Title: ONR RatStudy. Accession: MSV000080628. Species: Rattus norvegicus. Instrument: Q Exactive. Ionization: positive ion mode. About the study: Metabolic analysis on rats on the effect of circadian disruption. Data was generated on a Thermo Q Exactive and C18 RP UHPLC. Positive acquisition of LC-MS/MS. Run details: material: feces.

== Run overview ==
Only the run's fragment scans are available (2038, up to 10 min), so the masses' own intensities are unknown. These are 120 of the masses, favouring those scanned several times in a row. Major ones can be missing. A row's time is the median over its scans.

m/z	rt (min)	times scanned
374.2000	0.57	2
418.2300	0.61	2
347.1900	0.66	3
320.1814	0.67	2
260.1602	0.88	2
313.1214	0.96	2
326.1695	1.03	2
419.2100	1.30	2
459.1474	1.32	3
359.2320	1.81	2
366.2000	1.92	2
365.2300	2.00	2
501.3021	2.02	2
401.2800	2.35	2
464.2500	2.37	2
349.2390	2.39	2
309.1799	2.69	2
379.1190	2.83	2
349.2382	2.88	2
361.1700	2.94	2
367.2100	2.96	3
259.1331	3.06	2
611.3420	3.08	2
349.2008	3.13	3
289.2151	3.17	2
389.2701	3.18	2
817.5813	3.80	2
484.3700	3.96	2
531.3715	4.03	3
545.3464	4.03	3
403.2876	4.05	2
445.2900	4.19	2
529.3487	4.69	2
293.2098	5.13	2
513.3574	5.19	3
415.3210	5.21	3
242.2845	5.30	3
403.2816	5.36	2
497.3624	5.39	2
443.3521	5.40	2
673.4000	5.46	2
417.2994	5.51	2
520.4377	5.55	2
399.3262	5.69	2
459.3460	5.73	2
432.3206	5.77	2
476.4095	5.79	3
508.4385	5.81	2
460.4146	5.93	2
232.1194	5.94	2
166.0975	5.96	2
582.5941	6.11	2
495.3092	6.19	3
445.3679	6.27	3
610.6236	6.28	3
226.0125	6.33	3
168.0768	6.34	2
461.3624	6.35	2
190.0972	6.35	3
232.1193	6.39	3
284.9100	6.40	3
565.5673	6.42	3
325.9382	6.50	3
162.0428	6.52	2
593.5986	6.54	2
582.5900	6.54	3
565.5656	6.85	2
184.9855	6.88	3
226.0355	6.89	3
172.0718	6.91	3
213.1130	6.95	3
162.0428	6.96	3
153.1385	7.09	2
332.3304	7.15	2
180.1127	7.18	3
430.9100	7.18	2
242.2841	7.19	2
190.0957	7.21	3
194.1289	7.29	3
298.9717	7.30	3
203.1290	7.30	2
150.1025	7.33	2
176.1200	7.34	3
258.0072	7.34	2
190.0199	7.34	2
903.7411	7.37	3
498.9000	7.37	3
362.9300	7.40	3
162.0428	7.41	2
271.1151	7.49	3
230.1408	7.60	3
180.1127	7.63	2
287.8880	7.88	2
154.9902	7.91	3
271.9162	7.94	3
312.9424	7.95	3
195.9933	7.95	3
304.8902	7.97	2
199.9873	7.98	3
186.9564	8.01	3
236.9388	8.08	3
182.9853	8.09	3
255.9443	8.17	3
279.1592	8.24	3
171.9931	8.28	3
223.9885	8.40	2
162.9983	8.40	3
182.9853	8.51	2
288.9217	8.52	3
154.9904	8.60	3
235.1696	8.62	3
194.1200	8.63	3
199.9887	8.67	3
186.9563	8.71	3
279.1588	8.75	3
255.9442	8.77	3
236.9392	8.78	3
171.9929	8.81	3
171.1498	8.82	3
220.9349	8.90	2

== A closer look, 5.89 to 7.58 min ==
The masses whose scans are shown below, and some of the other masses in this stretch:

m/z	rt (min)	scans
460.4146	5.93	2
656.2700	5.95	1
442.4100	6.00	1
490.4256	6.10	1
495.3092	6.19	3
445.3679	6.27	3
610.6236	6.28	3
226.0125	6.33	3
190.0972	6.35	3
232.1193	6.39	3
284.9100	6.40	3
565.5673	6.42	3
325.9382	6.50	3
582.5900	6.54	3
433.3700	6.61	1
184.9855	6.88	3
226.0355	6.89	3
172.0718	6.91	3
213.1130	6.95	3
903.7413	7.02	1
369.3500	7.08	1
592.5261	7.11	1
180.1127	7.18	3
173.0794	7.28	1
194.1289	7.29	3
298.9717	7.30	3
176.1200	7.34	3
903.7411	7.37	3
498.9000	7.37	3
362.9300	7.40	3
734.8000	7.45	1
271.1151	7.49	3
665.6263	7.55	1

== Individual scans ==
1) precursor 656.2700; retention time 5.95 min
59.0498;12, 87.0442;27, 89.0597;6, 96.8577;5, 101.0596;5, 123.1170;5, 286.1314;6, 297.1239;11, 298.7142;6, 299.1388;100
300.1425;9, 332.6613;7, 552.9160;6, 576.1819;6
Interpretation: Fragments with one fitting formula: 89.0597 C4H9O2+, 87.0442 C4H7O2+, 59.0498 C3H7O+.

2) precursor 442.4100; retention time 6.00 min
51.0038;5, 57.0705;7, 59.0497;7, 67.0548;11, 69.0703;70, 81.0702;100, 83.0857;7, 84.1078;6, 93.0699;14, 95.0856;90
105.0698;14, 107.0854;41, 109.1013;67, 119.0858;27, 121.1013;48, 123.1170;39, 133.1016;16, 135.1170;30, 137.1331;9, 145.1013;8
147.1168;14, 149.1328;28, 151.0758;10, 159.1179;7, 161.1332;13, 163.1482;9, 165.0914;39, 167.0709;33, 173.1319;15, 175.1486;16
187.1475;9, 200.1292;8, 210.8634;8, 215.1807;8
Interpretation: Fragments with one fitting formula: 173.1319 C13H17+, 163.1482 C12H19+, 161.1332 C12H17+, 159.1179 C12H15+, 149.1328 C11H17+, 147.1168 C11H15+, 145.1013 C11H13+, 137.1331 C10H17+, 135.1170 C10H15+, 133.1016 C10H13+, 123.1170 C9H15+, 121.1013 C9H13+, 119.0858 C9H11+, 109.1013 C8H13+, 107.0854 C8H11+, 105.0698 C8H9+, 95.0856 C7H11+, 93.0699 C7H9+, 83.0857 C6H11+, 81.0702 C6H9+, 69.0703 C5H9+, 67.0548 C5H7+, 59.0497 C3H7O+, 57.0705 C4H9+.

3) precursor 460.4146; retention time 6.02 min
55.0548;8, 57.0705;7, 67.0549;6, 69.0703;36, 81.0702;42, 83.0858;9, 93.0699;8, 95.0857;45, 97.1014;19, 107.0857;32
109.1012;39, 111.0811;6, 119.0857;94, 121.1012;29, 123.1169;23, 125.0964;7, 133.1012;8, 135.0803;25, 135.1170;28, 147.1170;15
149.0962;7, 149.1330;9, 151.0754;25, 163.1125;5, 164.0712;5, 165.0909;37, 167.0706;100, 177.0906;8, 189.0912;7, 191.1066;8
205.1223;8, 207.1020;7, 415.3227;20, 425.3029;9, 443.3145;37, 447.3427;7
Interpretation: Likely formula C30H50O2 ([M+NH4]+, ion C30H54NO2+).
Fragment ions:
55.0548 = C4H7+
57.0705 = C4H9+
67.0549 = C5H7+
69.0703 = C5H9+
81.0702 = C6H9+
83.0858 = C6H11+
93.0699 = C7H9+
95.0857 = C7H11+
97.1014 = C7H13+
107.0857 = C8H11+
109.1012 = C8H13+
111.0811 = C7H11O+
119.0857 = C9H11+
121.1012 = C9H13+
123.1169 = C9H15+
125.0964 = C8H13O+
133.1012 = C10H13+
135.0803 = C9H11O+
135.1170 = C10H15+
147.1170 = C11H15+
149.0962 = C10H13O+
149.1330 = C11H17+
151.0754 = C9H11O2+
163.1125 = C11H15O+
164.0712 = C9H10NO2+
165.0909 = C10H13O2+
177.0906 = C11H13O2+
189.0912 = C12H13O2+
191.1066 = C12H15O2+
205.1223 = C13H17O2+

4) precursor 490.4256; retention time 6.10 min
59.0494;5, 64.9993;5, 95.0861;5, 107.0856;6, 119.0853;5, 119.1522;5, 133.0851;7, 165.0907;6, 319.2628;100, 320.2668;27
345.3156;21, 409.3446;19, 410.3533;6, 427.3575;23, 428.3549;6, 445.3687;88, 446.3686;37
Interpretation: Likely formula C31H52O3 ([M+NH4]+, ion C31H56NO3+).
Fragment ions:
59.0494 = C3H7O+
95.0861 = C7H11+
107.0856 = C8H11+
119.0853 = C9H11+
165.0907 = C10H13O2+
319.2628 = C21H35O2+
345.3156 = C24H41O+
409.3446 = C29H45O+
427.3575 = C29H47O2+
428.3549 = C28H46NO2+
445.3687 = C29H49O3+

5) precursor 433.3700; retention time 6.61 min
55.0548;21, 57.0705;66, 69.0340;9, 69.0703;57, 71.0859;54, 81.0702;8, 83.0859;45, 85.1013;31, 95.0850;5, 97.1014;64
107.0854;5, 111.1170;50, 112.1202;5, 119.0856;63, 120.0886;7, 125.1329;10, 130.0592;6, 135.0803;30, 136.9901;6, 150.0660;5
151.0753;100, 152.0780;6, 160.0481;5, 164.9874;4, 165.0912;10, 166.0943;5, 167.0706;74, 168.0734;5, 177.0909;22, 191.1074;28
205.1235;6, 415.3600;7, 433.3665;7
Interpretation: Ion formula probably C28H49O3+. This scan alone may not settle the call.
Structure candidates for C28H48O3 [M+H]+, most likely first:
Cc1c(C)c2c(c(O)c1O)CCC(C)(CCCC(C)CCCC(C)CCCC(C)C)O2: 13%
CC1=C(C)C2(O)OC(C)(CCCC(C)CCCC(C)CCCC(C)C)CCC2=CC1=O: 6%
Cc1cc(O)c(CO)c2c1OC(C)(CCCC(C)CCCC(C)CCCC(C)C)CC2: 5%
not listed: 76%
Fragment ions:
55.0548 = C4H7+
57.0705 = C4H9+
69.0340 = C4H5O+
69.0703 = C5H9+
71.0859 = C5H11+
81.0702 = C6H9+
83.0859 = C6H11+
85.1013 = C6H13+
95.0850 = C7H11+
97.1014 = C7H13+
107.0854 = C8H11+
111.1170 = C8H15+
119.0856 = C9H11+
125.1329 = C9H17+
135.0803 = C9H11O+
151.0753 = C9H11O2+
165.0912 = C10H13O2+
167.0706 = C9H11O3+
177.0909 = C11H13O2+
191.1074 = C12H15O2+
205.1235 = C13H17O2+
415.3600 = C28H47O2+
433.3665 = precursor

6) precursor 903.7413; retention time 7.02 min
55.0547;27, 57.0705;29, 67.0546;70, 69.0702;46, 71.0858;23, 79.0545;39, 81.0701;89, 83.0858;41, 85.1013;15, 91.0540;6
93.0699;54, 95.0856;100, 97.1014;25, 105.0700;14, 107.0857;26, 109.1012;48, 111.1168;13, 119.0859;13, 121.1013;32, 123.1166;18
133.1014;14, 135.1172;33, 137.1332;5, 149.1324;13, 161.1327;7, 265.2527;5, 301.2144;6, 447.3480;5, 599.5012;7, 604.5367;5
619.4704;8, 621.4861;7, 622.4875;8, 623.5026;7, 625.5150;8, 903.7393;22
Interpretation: Likely formula C57H100O6 ([M+Na]+, ion C57H100NaO6+).
Fragment ions:
55.0547 = C4H7+
57.0705 = C4H9+
67.0546 = C5H7+
69.0702 = C5H9+
71.0858 = C5H11+
79.0545 = C6H7+
81.0701 = C6H9+
83.0858 = C6H11+
85.1013 = C6H13+
91.0540 = C7H7+
93.0699 = C7H9+
95.0856 = C7H11+
97.1014 = C7H13+
105.0700 = C8H9+
107.0857 = C8H11+
109.1012 = C8H13+
111.1168 = C8H15+
119.0859 = C9H11+
121.1013 = C9H13+
123.1166 = C9H15+
133.1014 = C10H13+
135.1172 = C10H15+
137.1332 = C10H17+
149.1324 = C11H17+
161.1327 = C12H17+
265.2527 = C18H33O+
301.2144 = C18H30NaO2+
447.3480 = C28H47O4+
619.4704 = C39H64NaO4+
625.5150 = C39H70NaO4+
903.7393 = precursor

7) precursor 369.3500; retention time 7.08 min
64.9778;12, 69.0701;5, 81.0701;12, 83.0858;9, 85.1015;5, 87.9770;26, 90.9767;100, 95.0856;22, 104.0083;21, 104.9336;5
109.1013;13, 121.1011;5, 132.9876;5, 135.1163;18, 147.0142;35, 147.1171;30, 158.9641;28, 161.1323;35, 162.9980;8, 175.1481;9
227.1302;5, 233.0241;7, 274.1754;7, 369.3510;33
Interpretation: Ion formula probably C27H45+. May be an in-source fragment. Much of the strong signal is not assigned to this ion.

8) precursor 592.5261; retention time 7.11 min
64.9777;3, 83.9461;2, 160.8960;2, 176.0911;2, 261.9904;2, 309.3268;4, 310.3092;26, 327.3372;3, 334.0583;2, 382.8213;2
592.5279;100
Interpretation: Likely the lipid Cer 35:0;O3 (C35H71NO4, [M+Na]+). This ion alone may not settle the call.
Fragment ions:
176.0911 = C7H14NO4+
310.3092 = C20H40NO+
592.5279 = precursor

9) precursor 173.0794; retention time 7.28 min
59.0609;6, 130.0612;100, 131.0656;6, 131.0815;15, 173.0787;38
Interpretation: Fragments with one fitting formula: 131.0815 C5H11N2O2+.

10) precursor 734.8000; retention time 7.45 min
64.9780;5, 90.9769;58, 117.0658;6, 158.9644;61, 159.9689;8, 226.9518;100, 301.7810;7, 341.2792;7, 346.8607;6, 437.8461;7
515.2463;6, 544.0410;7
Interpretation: Reads as salt cluster ion (C8H4O10Cl2F12Na6K+).

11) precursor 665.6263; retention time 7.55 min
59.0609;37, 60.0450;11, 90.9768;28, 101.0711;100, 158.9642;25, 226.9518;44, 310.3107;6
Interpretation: Fragments with one fitting formula: 101.0711 C4H9N2O+, 60.0450 C2H6NO+, 59.0609 C2H7N2+.

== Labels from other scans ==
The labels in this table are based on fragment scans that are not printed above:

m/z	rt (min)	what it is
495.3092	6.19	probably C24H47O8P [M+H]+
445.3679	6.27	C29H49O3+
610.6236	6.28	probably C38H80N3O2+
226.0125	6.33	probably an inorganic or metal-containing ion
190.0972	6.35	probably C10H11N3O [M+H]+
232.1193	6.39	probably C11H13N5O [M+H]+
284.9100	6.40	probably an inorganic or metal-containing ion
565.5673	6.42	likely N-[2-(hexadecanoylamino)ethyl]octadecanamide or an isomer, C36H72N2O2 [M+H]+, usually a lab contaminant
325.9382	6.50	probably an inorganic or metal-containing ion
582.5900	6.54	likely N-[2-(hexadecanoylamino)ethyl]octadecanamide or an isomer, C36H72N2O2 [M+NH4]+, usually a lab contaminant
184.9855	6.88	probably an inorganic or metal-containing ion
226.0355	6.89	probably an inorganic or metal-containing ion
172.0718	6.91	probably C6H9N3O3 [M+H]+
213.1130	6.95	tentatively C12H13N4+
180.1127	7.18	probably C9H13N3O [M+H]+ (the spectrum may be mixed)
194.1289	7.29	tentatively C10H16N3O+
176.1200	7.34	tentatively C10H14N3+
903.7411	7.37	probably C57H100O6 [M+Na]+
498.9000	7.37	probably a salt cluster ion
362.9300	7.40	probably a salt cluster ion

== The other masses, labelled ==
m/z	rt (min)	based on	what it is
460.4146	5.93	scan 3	probably C30H50O2 [M+NH4]+
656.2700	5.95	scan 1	not assigned
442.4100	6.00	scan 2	not assigned
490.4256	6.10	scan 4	probably C31H52O3 [M+NH4]+
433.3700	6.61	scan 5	tentatively C28H49O3+
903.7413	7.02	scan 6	probably C57H100O6 [M+Na]+
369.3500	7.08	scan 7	tentatively C27H45+ (the spectrum may be mixed)
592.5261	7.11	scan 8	likely Cer 35:0;O3, C35H71NO4 [M+Na]+
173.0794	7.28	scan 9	not assigned
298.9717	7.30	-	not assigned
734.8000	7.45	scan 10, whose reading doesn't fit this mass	not assigned
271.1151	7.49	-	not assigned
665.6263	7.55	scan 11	not assigned